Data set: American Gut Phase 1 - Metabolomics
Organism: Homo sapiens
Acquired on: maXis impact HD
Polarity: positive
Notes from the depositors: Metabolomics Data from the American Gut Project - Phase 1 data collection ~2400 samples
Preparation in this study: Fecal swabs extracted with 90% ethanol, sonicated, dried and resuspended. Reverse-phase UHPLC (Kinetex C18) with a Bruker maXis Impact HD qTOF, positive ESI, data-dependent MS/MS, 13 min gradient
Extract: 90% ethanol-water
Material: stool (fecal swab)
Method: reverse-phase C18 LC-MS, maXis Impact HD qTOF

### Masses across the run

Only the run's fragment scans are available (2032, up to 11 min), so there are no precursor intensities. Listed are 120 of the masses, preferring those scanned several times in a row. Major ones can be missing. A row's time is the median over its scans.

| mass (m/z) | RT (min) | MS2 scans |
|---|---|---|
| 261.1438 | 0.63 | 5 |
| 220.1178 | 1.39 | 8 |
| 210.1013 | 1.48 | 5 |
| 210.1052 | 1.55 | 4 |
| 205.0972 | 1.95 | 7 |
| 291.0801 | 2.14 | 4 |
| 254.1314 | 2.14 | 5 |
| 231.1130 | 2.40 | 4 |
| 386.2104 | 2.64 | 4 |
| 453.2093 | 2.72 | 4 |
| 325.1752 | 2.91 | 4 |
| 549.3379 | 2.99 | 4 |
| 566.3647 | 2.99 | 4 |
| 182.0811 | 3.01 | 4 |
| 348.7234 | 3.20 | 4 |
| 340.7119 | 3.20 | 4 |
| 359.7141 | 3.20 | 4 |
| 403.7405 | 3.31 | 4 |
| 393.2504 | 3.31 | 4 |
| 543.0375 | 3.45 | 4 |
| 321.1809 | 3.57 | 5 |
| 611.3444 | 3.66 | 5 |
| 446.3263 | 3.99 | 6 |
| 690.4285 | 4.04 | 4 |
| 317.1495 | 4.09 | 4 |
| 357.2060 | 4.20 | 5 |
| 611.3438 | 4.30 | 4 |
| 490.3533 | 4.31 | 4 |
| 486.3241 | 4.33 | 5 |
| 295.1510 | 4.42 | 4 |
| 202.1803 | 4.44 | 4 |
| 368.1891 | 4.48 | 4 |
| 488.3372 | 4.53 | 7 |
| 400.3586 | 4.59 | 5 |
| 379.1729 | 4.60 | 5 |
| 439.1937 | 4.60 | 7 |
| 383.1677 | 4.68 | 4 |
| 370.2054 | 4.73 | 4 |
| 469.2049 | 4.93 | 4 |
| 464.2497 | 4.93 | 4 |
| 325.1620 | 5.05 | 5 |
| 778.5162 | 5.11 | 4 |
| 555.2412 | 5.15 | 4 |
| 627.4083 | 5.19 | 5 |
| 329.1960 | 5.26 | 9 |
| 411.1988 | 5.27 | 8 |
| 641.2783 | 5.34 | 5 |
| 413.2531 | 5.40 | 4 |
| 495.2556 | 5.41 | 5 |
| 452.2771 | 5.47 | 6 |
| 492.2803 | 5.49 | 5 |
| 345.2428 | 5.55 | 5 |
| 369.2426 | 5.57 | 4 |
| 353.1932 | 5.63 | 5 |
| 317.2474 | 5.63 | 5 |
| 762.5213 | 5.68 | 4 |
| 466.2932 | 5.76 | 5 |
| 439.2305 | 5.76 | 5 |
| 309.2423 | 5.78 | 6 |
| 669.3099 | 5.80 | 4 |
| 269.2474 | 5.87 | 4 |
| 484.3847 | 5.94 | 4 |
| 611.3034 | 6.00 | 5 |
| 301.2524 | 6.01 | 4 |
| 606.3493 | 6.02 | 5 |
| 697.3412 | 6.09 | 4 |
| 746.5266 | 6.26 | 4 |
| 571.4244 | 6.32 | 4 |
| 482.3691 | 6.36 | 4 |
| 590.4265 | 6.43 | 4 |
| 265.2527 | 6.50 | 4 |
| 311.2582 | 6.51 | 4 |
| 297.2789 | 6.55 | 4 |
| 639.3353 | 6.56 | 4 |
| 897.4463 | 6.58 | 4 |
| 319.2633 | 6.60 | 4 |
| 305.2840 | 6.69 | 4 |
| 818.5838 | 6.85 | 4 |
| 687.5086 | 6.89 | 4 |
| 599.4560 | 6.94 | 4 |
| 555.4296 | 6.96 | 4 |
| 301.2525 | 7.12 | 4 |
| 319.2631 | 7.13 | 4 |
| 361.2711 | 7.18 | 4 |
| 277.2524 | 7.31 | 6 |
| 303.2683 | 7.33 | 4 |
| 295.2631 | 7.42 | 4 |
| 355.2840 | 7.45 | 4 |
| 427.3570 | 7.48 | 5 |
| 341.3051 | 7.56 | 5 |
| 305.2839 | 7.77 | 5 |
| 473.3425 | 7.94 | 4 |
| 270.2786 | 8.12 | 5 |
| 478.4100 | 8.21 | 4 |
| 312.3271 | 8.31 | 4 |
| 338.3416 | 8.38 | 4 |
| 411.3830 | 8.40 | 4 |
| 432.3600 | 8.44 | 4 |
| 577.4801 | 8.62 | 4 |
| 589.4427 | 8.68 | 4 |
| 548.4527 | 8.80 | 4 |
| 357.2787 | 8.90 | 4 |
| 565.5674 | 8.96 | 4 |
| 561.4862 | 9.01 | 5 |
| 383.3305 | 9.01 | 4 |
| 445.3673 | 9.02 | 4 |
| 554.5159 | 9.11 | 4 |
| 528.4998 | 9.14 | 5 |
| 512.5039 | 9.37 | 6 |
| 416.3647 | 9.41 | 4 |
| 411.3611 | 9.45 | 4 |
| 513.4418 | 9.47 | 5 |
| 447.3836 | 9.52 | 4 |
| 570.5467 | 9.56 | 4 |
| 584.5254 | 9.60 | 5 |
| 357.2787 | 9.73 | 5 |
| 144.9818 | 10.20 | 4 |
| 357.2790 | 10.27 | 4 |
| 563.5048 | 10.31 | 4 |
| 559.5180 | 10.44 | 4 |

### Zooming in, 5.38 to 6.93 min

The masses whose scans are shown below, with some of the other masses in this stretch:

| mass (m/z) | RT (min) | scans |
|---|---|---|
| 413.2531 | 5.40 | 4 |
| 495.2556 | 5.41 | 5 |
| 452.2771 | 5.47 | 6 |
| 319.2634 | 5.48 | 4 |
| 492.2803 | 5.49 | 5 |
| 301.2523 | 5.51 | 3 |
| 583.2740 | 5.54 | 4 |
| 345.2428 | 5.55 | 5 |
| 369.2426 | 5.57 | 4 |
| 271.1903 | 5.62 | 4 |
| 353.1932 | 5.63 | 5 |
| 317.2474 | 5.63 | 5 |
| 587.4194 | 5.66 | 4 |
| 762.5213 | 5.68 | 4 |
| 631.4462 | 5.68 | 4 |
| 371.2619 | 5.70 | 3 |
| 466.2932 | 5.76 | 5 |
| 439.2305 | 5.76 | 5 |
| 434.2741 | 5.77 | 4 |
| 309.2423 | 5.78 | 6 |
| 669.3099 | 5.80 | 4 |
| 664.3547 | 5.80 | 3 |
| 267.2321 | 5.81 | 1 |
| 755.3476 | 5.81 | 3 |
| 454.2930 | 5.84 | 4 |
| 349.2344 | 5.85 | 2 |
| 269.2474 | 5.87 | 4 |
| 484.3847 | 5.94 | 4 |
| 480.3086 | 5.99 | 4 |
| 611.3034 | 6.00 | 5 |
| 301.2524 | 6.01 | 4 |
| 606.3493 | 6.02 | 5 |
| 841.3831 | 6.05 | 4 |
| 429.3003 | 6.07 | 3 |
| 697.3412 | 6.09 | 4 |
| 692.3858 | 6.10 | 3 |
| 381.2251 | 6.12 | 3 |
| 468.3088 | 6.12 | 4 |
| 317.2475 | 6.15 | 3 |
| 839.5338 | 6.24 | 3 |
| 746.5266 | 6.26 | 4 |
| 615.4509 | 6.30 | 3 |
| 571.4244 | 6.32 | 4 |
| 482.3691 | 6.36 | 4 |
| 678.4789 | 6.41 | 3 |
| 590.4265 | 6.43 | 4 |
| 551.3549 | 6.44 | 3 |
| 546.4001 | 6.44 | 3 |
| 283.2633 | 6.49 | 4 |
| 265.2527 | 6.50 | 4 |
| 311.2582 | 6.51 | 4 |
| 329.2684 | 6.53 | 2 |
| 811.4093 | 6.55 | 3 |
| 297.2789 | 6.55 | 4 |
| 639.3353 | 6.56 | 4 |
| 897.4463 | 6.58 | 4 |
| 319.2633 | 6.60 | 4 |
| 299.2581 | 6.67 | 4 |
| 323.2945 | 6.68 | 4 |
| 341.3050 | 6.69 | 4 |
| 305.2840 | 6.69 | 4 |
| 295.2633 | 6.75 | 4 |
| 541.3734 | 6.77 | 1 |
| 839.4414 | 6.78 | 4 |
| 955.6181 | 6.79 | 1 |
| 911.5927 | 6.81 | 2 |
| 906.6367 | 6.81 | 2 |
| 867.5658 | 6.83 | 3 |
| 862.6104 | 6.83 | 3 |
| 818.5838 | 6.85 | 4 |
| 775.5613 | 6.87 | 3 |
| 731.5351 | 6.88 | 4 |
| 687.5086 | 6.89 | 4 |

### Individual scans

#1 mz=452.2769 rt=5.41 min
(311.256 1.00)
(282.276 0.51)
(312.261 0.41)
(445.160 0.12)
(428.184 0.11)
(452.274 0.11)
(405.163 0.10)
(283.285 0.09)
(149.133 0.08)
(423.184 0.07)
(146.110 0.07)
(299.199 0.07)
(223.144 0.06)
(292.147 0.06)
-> LPE 16:1, C21H42NO7P, [M+H]+; lysophosphatidylethanolamine by its class-specific fragments.
Peaks:
- 223.144 C10H24O3P+
- 452.274 C21H43NO7P+ precursor

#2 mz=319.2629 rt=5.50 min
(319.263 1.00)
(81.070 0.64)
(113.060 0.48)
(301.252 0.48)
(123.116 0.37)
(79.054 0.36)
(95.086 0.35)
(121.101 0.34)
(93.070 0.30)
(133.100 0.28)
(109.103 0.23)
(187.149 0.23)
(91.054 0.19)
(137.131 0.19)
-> Ion formula C21H35O2+; adduct and structure open.
Peaks:
- 79.054 C6H7+
- 81.070 C6H9+
- 91.054 C7H7+
- 93.070 C7H9+
- 95.086 C7H11+
- 113.060 C6H9O2+
- 121.101 C9H13+
- 187.149 C14H19+
- 301.252 C21H33O+ (H2O lost)
- 319.263 C21H35O2+ precursor

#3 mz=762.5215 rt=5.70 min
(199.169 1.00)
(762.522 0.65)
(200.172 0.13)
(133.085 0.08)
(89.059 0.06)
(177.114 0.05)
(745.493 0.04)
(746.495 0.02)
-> Likely CCCCCCCCCC(=O)OCCOCCOCCOCCOCCOCCOCCOCCOCCOCCOCCOCCOCCO (C36H72O15, [M+NH4]+). Likely class: Fatty Acyls.
Peaks:
- 89.059 C4H9O2+
- 133.085 C6H13O3+
- 199.169 C12H23O2+
- 762.522 C36H76NO15+ precursor
Structure candidates for C36H72O15 [M+NH4]+, most likely first:
- CCCCCCCCCC(=O)OCCOCCOCCOCCOCCOCCOCCOCCOCCOCCOCCOCCOCCO 73%
- not listed 27%

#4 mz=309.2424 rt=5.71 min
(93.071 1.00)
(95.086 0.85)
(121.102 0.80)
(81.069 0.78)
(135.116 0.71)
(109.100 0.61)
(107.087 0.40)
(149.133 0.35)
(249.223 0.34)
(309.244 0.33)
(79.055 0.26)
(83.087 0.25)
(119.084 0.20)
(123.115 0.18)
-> Ion formula C19H33O3+; adduct and structure open.
Peaks:
- 79.055 C6H7+
- 81.069 C6H9+
- 95.086 C7H11+
- 121.102 C9H13+
- 135.116 C10H15+
- 249.223 C17H29O+ (C2H4O2 lost)
- 309.244 C19H33O3+ precursor

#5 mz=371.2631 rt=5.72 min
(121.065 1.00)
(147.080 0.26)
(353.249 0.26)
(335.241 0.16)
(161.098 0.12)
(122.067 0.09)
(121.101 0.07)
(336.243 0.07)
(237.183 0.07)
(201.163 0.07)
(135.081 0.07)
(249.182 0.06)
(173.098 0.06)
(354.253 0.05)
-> Neutral losses: 2 H2O to 335.241. By mass alone: 135.081 C9H11O+, 121.101 C9H13+, 121.065 C8H9O+. Tentative formulas, best first: C21H39O3S+, score 0.09.

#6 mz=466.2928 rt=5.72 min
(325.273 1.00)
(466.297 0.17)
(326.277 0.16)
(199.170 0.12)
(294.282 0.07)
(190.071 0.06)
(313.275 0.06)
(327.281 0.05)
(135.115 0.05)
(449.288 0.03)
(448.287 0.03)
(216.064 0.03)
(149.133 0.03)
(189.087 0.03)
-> Level 3: LPE 17:1 | C22H44NO7P | [M+H]+. Double-bond position and branching are not determined.
Peaks:
- 199.170 C12H23O2+
- 313.275 C19H37O3+
- 325.273 C20H37O3+
- 466.297 C22H45NO7P+ precursor

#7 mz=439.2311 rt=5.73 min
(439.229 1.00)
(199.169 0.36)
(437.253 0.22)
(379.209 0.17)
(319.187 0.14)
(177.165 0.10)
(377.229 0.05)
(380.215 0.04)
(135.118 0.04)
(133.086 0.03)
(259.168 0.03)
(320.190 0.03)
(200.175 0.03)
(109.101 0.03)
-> Likely formula C21H36O8 ([M+Na]+, ion C21H36NaO8+). Likely class: Carboxylic acids and derivatives.
Peaks:
- 109.101 C8H13+
- 133.086 C6H13O3+
- 199.169 C12H23O2+
- 259.168 C15H24NaO2+
- 319.187 C17H28NaO4+
- 377.229 C20H34NaO5+ (CH2O3 lost)
- 379.209 C19H32NaO6+ (C2H4O2 lost)
- 439.229 C21H36NaO8+ precursor
Structure candidates for C21H36O8 [M+Na]+, most likely first:
- [(2S,3S,4R)-2,3,4-triacetyloxytridecyl] acetate, CCCCCCCCCC(OC(C)=O)C(OC(C)=O)C(COC(C)=O)OC(C)=O 16%
- [7-acetyloxy-4,4-bis(3-acetyloxypropyl)heptyl] acetate, CC(=O)OCCCC(CCCOC(C)=O)(CCCOC(C)=O)CCCOC(C)=O 9%
- not listed 75%

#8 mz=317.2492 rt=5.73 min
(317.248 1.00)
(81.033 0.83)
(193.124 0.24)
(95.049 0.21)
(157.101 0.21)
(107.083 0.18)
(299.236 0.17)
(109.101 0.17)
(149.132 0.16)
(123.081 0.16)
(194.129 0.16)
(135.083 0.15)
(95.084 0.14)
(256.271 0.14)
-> Tentative composition C21H33O2+.
Peaks:
- 81.033 C5H5O+
- 95.049 C6H7O+
- 109.101 C8H13+
- 123.081 C8H11O+
- 149.132 C11H17+
- 157.101 C12H13+
- 194.129 C12H18O2+•
- 299.236 C21H31O+ (H2O lost)
- 317.248 C21H33O2+ precursor

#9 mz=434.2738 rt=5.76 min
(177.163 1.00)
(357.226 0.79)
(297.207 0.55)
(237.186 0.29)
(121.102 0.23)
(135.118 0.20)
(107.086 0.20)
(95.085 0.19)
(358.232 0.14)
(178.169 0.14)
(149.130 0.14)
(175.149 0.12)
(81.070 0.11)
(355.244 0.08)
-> Appears at about the same time as scan 7, and together they fit one molecule, C21H36O8, as [M+Na]+ there and [M+NH4]+ here. That would make the ion C21H40NO8+.
Peaks:
- 81.070 C6H9+
- 95.085 C7H11+
- 107.086 C8H11+
- 121.102 C9H13+
- 135.118 C10H15+
- 177.163 C13H21+
- 237.186 C15H25O2+
- 297.207 C17H29O4+
- 357.226 C19H33O6+ (C2H7NO2 lost)
Structure candidates for C21H36O8 [M+NH4]+, most likely first:
- [7-acetyloxy-4,4-bis(3-acetyloxypropyl)heptyl] acetate, CC(=O)OCCCC(CCCOC(C)=O)(CCCOC(C)=O)CCCOC(C)=O 7%
- [(2S,3S,4R)-2,3,4-triacetyloxytridecyl] acetate, CCCCCCCCCC(OC(C)=O)C(OC(C)=O)C(COC(C)=O)OC(C)=O 5%
- not listed 88%

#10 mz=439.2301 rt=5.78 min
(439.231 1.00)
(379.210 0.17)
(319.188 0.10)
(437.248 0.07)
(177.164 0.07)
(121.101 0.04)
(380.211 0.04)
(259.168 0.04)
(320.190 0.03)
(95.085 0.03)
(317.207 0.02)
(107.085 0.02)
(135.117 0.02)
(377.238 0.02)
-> Likely formula C21H36O8 ([M+Na]+, ion C21H36NaO8+). Likely class: Carboxylic acids and derivatives.
Peaks:
- 95.085 C7H11+
- 107.085 C8H11+
- 121.101 C9H13+
- 135.117 C10H15+
- 177.164 C13H21+
- 259.168 C15H24NaO2+
- 317.207 C18H30NaO3+
- 319.188 C17H28NaO4+
- 439.231 C21H36NaO8+ precursor

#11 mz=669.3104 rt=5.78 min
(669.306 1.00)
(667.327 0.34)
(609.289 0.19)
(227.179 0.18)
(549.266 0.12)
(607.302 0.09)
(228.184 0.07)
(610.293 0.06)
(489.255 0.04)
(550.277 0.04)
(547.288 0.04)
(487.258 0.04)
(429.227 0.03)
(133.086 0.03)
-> Tentative composition C31H50NaO14+.
Peaks:
- 133.086 C6H13O3+
- 227.179 C17H23+
- 489.255 C20H41O13+
- 669.306 C31H50NaO14+ precursor

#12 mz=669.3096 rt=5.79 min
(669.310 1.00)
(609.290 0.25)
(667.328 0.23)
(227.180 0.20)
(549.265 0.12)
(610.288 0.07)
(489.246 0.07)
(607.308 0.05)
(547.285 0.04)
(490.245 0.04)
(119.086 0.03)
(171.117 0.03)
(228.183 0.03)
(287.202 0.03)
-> Tentative composition C31H50NaO14+.
Peaks:
- 119.086 C9H11+
- 171.117 C13H15+
- 227.180 C17H23+
- 287.202 C19H27O2+
- 489.246 C25H38NaO8+
- 547.285 C28H44NaO9+
- 549.265 C27H42NaO10+
- 607.308 C30H48NaO11+ (CH2O3 lost)
- 669.310 C31H50NaO14+ precursor

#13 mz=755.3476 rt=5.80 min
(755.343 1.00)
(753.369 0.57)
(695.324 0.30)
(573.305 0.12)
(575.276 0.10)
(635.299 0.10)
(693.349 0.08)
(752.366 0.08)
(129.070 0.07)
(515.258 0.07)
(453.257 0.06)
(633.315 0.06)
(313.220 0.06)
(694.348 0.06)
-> Tentative composition C35H56NaO16+. This ion alone may not settle the call.

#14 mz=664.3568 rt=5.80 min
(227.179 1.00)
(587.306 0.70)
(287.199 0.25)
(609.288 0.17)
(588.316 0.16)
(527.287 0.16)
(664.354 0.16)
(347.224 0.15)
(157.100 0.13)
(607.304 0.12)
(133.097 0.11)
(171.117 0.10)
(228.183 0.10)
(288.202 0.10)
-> Tentative composition C31H54NO14+. This ion alone may not settle the call.
Peaks:
- 171.117 C13H15+
- 227.179 C17H23+
- 287.199 C19H27O2+
- 347.224 C24H29NO+•
- 527.287 C27H43O10+
- 587.306 C29H47O12+ (C2H7NO2 lost)
- 588.316 C29H48O12+•
- 664.354 C31H54NO14+ precursor

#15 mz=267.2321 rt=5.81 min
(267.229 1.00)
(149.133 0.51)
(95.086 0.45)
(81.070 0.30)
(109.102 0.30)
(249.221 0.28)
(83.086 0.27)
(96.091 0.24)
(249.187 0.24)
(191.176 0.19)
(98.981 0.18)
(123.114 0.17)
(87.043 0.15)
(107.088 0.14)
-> Neutral losses: H2O to 249.221. By mass alone: 95.086 C7H11+, 83.086 C6H11+, 81.070 C6H9+.

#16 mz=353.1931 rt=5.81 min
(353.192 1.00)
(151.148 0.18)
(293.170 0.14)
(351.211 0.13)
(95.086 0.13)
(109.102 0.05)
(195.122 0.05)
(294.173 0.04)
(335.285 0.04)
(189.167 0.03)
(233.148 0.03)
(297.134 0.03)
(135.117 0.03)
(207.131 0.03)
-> Tentative composition C17H30NaO6+.

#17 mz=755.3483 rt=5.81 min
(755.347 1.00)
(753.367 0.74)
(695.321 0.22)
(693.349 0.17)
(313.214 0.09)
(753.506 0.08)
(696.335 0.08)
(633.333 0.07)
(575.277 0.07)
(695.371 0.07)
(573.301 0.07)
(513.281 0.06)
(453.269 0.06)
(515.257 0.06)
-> No confident match or formula.

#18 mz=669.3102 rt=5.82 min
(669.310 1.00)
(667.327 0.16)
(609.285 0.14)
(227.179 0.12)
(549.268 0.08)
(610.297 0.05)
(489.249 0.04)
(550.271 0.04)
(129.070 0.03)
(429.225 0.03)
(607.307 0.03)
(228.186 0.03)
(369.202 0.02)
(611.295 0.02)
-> Tentative composition C31H50NaO14+.
Peaks:
- 129.070 C10H9+
- 227.179 C17H23+
- 228.186 C17H24+•
- 369.202 C21H30NaO4+
- 429.225 C23H34NaO6+
- 489.249 C25H38NaO8+
- 607.307 C30H48NaO11+ (CH2O3 lost)
- 609.285 C29H46NaO12+ (C2H4O2 lost)
- 669.310 C31H50NaO14+ precursor

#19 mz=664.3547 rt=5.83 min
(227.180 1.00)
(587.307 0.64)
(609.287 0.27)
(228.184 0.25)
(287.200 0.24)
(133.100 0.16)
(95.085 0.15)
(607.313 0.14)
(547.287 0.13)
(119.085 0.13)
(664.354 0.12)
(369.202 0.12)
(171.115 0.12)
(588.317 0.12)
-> Tentative composition C31H54NO14+. This ion alone may not settle the call.
Peaks:
- 95.085 C7H11+
- 119.085 C9H11+
- 227.180 C17H23+
- 287.200 C19H27O2+
- 547.287 C30H43O9+
- 587.307 C29H47O12+ (C2H7NO2 lost)
- 588.317 C29H48O12+•
- 664.354 C31H54NO14+ precursor

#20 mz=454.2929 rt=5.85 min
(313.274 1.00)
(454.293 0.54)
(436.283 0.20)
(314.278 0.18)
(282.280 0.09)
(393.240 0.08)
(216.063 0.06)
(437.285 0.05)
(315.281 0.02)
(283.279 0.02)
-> Lipid: LPE 16:0 (C21H44NO7P, [M+H]+). The spectrum gives chain length, not branching or attachment site.
Peaks:
- 216.063 C5H15NO6P+
- 282.280 C18H36NO+
- 313.274 C19H37O3+
- 393.240 C19H38O6P+ (C2H7NO lost)
- 436.283 C21H43NO6P+ (H2O lost)
- 454.293 C21H45NO7P+ precursor

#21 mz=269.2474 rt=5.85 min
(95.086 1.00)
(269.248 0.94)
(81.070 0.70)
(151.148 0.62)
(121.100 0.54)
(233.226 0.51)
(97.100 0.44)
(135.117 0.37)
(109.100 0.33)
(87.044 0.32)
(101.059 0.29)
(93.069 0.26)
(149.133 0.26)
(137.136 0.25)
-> Ion formula C17H33O2+; adduct and structure open. This scan alone may not settle the call.
Peaks:
- 81.070 C6H9+
- 87.044 C4H7O2+
- 93.069 C7H9+
- 95.086 C7H11+
- 97.100 C7H13+
- 101.059 C5H9O2+
- 109.100 C8H13+
- 121.100 C9H13+
- 135.117 C10H15+
- 151.148 C11H19+
- 233.226 C17H29+ (2 H2O lost)
- 269.248 C17H33O2+ precursor

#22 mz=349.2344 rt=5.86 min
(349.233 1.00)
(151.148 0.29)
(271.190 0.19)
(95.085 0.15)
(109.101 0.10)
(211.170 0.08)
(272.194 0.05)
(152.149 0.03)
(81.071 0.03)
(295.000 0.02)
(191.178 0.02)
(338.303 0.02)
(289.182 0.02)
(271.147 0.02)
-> Likely formula C19H34O4 ([M+Na]+, ion C19H34NaO4+). Likely class: Fatty Acyls. This ion alone may not settle the call.
Peaks:
- 95.085 C7H11+
- 109.101 C8H13+
- 151.148 C11H19+
- 191.178 C14H23+
- 211.170 C13H23O2+
- 271.190 C15H27O4+ (C4H7Na lost)
- 349.233 C19H34NaO4+ precursor

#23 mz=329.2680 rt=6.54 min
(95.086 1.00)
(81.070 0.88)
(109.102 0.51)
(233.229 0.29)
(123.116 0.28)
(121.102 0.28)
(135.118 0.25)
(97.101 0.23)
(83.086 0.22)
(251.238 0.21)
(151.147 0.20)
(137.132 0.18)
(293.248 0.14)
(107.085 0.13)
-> Tentatively Avocadene 1-acetate, C=CCCCCCCCCCCCC(O)CC(O)COC(C)=O or a related isomer (C19H36O4, [M+H]+). Likely class: Fatty Acyls.
Peaks:
- 81.070 C6H9+
- 83.086 C6H11+
- 95.086 C7H11+
- 97.101 C7H13+
- 107.085 C8H11+
- 109.102 C8H13+
- 121.102 C9H13+
- 123.116 C9H15+
- 137.132 C10H17+
- 251.238 C17H31O+ (C2H6O3 lost)
- 293.248 C19H33O2+ (2 H2O lost)

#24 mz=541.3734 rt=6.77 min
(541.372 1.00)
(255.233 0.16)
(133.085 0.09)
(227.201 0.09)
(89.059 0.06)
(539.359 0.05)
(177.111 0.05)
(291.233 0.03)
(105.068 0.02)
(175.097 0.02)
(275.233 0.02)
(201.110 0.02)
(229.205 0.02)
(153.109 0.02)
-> Tentative composition C30H53O8+.
Peaks:
- 175.097 C8H15O4+
- 227.201 C14H27O2+
- 255.233 C16H31O2+
- 291.233 C19H31O2+
- 541.372 C30H53O8+ precursor
Structure candidates for C30H52O8 [M+H]+, most likely first:
- CCCCCCCCCCCC(=O)OCCOCCOCCOCCOCCOCCOc1ccccc1 5%
- CCCCCCCCc1ccc(OCCOCCOCCOCCOCCOCCOC(=O)CCC)cc1 5%
- not listed 90%

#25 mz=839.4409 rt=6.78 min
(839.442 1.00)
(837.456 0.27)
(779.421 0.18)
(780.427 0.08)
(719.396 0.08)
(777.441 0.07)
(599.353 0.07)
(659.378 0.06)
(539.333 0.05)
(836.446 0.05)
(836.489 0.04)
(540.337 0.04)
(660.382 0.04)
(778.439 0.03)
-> Tentative composition C41H68NaO16+.
Peaks:
- 539.333 C31H48NaO6+
- 599.353 C33H52NaO8+
- 659.378 C35H56NaO10+
- 660.382 C35H57NaO10+•
- 777.441 C40H66NaO13+ (CH2O3 lost)
- 839.442 C41H68NaO16+ precursor

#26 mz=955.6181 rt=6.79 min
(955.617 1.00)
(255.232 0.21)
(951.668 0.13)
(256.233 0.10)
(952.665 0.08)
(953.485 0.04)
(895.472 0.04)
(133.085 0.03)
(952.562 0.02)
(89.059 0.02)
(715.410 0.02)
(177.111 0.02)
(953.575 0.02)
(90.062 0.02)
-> Ion formula C46H92NaO18+; adduct and structure open. This ion alone may not settle the call.

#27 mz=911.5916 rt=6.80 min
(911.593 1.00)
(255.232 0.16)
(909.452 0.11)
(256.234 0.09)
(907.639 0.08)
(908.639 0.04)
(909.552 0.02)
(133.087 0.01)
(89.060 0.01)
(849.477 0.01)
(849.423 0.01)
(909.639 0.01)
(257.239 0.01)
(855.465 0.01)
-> Likely CCCCCCCCCCCCCC(=O)OCCOCCOCCOCCOCCOCCOCCOCCOCCOCCOCCOCCOCCOCCOCCO or a close isomer (C44H88O17, [M+Na]+).

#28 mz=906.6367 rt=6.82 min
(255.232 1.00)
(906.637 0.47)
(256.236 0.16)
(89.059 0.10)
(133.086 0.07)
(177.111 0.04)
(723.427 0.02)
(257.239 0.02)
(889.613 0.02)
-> Elutes with scan 27, and together they fit one molecule, C44H88O17, as [M+Na]+ there and [M+NH4]+ here. Likely CCCCCCCCCCCCCC(=O)OCCOCCOCCOCCOCCOCCOCCOCCOCCOCCOCCOCCOCCOCCOCCO or a close isomer (C44H88O17, [M+NH4]+). Likely class: Fatty Acyls.
Peaks:
- 89.059 C4H9O2+
- 133.086 C6H13O3+
- 177.111 C8H17O4+
- 255.232 C16H31O2+
- 906.637 C44H92NO17+ precursor

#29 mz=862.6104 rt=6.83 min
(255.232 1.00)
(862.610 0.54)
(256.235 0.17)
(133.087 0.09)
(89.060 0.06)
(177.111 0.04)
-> Likely CCCCCCCCCCCCCC(=O)OCCOCCOCCOCCOCCOCCOCCOCCOCCOCCOCCOCCOCCOCCO or a close isomer (C42H84O16, [M+NH4]+). Likely class: Fatty Acyls.
Peaks:
- 89.060 C4H9O2+
- 133.087 C6H13O3+
- 177.111 C8H17O4+
- 255.232 C16H31O2+
- 862.610 C42H88NO16+ precursor

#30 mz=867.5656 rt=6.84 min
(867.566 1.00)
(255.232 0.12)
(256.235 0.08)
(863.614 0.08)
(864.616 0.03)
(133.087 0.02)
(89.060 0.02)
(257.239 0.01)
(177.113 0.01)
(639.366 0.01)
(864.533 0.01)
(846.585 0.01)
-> Elutes with scan 29, and the two masses fit one molecule, C42H84O16, as [M+NH4]+ there and [M+Na]+ here. That would make the ion C42H84NaO16+.

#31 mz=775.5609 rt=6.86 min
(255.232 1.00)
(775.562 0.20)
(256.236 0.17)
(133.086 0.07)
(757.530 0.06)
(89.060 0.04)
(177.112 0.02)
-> Tentative composition C39H81O14+. What was isolated is the M+2 isotope of that ion.

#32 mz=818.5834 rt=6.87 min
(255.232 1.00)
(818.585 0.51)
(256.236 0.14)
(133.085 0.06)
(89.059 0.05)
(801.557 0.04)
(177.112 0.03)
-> Likely CCCCCCCCCCCCCC(=O)OCCOCCOCCOCCOCCOCCOCCOCCOCCOCCOCCOCCOCCO or a close isomer (C40H80O15, [M+NH4]+). Likely class: Fatty Acyls.
Peaks:
- 89.059 C4H9O2+
- 133.085 C6H13O3+
- 255.232 C16H31O2+
- 801.557 C40H81O15+ (NH3 lost)
- 818.585 C40H84NO15+ precursor

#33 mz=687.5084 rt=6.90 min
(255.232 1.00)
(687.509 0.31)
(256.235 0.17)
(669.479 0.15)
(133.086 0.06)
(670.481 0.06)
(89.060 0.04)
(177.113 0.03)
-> Likely formula C35H72O12 ([M+H]+, ion C35H73O12+). What was isolated is the M+2 isotope of that ion.

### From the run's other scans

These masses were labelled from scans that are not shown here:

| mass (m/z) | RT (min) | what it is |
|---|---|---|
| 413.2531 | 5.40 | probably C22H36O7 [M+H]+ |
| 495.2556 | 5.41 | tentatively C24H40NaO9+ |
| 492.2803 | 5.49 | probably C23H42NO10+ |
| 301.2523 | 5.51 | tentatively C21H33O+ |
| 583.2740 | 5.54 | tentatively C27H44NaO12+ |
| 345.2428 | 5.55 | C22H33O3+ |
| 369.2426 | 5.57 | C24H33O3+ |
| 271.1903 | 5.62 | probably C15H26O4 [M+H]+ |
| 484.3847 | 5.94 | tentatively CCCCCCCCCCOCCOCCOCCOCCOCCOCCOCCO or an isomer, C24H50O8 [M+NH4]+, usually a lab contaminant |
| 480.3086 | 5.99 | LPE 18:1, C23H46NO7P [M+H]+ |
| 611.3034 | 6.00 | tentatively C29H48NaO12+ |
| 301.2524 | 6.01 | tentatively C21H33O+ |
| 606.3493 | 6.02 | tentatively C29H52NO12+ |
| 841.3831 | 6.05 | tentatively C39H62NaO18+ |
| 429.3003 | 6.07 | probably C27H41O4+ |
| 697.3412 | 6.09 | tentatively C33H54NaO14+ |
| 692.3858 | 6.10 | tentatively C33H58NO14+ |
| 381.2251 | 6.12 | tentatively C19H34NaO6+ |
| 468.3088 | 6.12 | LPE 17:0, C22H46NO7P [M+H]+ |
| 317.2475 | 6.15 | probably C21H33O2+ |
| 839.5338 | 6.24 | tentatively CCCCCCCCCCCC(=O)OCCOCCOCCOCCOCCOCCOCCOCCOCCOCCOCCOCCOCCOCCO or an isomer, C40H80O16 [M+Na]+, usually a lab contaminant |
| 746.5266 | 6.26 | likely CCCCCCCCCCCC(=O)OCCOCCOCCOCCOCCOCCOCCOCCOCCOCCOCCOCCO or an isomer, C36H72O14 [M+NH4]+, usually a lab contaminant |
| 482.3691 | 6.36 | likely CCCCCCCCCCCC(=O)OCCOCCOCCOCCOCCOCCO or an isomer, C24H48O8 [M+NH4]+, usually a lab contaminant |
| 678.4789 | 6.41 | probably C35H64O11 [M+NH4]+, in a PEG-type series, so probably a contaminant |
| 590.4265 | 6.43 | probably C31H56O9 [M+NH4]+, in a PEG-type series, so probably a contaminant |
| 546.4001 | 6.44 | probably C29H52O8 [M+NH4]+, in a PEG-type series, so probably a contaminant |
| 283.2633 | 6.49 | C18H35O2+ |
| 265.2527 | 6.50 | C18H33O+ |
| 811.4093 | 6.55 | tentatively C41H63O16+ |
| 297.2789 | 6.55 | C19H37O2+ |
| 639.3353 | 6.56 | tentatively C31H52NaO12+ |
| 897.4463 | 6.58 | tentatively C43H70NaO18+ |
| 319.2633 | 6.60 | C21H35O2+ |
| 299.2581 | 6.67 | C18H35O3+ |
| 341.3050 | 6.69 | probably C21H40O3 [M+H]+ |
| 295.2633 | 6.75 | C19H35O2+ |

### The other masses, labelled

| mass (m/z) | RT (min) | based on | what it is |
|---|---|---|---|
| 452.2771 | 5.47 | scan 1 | LPE 16:1, C21H42NO7P [M+H]+ |
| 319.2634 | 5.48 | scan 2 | C21H35O2+ |
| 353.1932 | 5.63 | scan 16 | tentatively C17H30NaO6+ |
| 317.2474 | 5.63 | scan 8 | tentatively C21H33O2+ |
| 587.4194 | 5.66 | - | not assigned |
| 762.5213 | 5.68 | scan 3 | likely CCCCCCCCCC(=O)OCCOCCOCCOCCOCCOCCOCCOCCOCCOCCOCCOCCOCCO, C36H72O15 [M+NH4]+, usually a lab contaminant |
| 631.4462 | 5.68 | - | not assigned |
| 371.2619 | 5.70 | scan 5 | not assigned |
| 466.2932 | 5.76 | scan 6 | LPE 17:1, C22H44NO7P [M+H]+ |
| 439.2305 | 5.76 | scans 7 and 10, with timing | probably [M+Na]+ of the molecule that gives 434.2741 (C21H36O8) |
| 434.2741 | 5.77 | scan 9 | probably C21H36O8 [M+NH4]+ |
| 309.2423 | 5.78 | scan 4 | C19H33O3+ |
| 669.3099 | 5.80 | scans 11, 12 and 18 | tentatively C31H50NaO14+ |
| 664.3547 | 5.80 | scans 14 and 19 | tentatively C31H54NO14+ |
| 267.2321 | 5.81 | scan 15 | not assigned |
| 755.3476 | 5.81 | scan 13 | tentatively C35H56NaO16+ |
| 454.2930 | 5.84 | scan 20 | LPE 16:0, C21H44NO7P [M+H]+ |
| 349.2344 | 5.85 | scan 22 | probably C19H34O4 [M+Na]+ |
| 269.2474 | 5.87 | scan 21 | probably C17H33O2+ |
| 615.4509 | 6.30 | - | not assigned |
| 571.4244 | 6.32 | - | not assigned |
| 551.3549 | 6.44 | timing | probably [M+Na]+ of the molecule that gives 546.4001 (C29H52O8), in a PEG-type series, so probably a contaminant |
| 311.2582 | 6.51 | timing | probably [M+H-H2O]+ of the molecule that gives 329.2684 (tentatively Avocadene 1-acetate or an isomer) |
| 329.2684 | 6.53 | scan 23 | tentatively Avocadene 1-acetate or an isomer, C19H36O4 [M+H]+ |
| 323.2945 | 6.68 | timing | probably [M+H-H2O]+ of the molecule that gives 341.3050 (C21H40O3) |
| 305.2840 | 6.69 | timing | probably [M+H-2H2O]+ of the molecule that gives 341.3050 (C21H40O3) |
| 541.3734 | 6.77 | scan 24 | tentatively C30H53O8+ |
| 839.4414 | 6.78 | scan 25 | tentatively C41H68NaO16+ |
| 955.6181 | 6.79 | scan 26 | probably C46H92NaO18+ |
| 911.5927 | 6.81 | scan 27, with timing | probably [M+Na]+ of the molecule that gives 906.6367 (C44H88O17), usually a lab contaminant |
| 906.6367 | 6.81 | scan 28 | likely CCCCCCCCCCCCCC(=O)OCCOCCOCCOCCOCCOCCOCCOCCOCCOCCOCCOCCOCCOCCOCCO or an isomer, C44H88O17 [M+NH4]+, usually a lab contaminant |
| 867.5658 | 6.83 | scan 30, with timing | probably [M+Na]+ of the molecule that gives 862.6104 (C42H84O16), usually a lab contaminant |
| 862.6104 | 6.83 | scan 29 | likely CCCCCCCCCCCCCC(=O)OCCOCCOCCOCCOCCOCCOCCOCCOCCOCCOCCOCCOCCOCCO or an isomer, C42H84O16 [M+NH4]+, usually a lab contaminant |
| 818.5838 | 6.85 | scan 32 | likely CCCCCCCCCCCCCC(=O)OCCOCCOCCOCCOCCOCCOCCOCCOCCOCCOCCOCCOCCO or an isomer, C40H80O15 [M+NH4]+, usually a lab contaminant |
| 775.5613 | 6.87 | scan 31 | perhaps an isotope peak of C39H81O14+ |
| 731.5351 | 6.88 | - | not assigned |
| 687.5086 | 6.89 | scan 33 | perhaps an isotope peak of C35H73O12+ |

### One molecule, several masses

- At 5.77 min, 2 masses probably come from one molecule, C21H36O8: 434.2741 [M+NH4]+ and 439.2305 [M+Na]+.
- At 6.44 min, 2 masses probably come from one molecule, C29H52O8, in a PEG-type series, so probably a contaminant: 546.4001 [M+NH4]+ and 551.3549 [M+Na]+.
- At 6.53 min, 2 masses probably come from one molecule, tentatively Avocadene 1-acetate or an isomer (C19H36O4): 329.2684 [M+H]+ and 311.2582 [M+H-H2O]+.
- At 6.69 min, 3 masses probably come from one molecule, C21H40O3: 341.3050 [M+H]+, 323.2945 [M+H-H2O]+ and 305.2840 [M+H-2H2O]+.
- At 6.81 min, 2 masses probably come from one molecule, likely CCCCCCCCCCCCCC(=O)OCCOCCOCCOCCOCCOCCOCCOCCOCCOCCOCCOCCOCCOCCOCCO or an isomer (C44H88O17), usually a lab contaminant: 906.6367 [M+NH4]+ and 911.5927 [M+Na]+.
- At 6.83 min, 2 masses probably come from one molecule, likely CCCCCCCCCCCCCC(=O)OCCOCCOCCOCCOCCOCCOCCOCCOCCOCCOCCOCCOCCOCCO or an isomer (C42H84O16), usually a lab contaminant: 862.6104 [M+NH4]+ and 867.5658 [M+Na]+.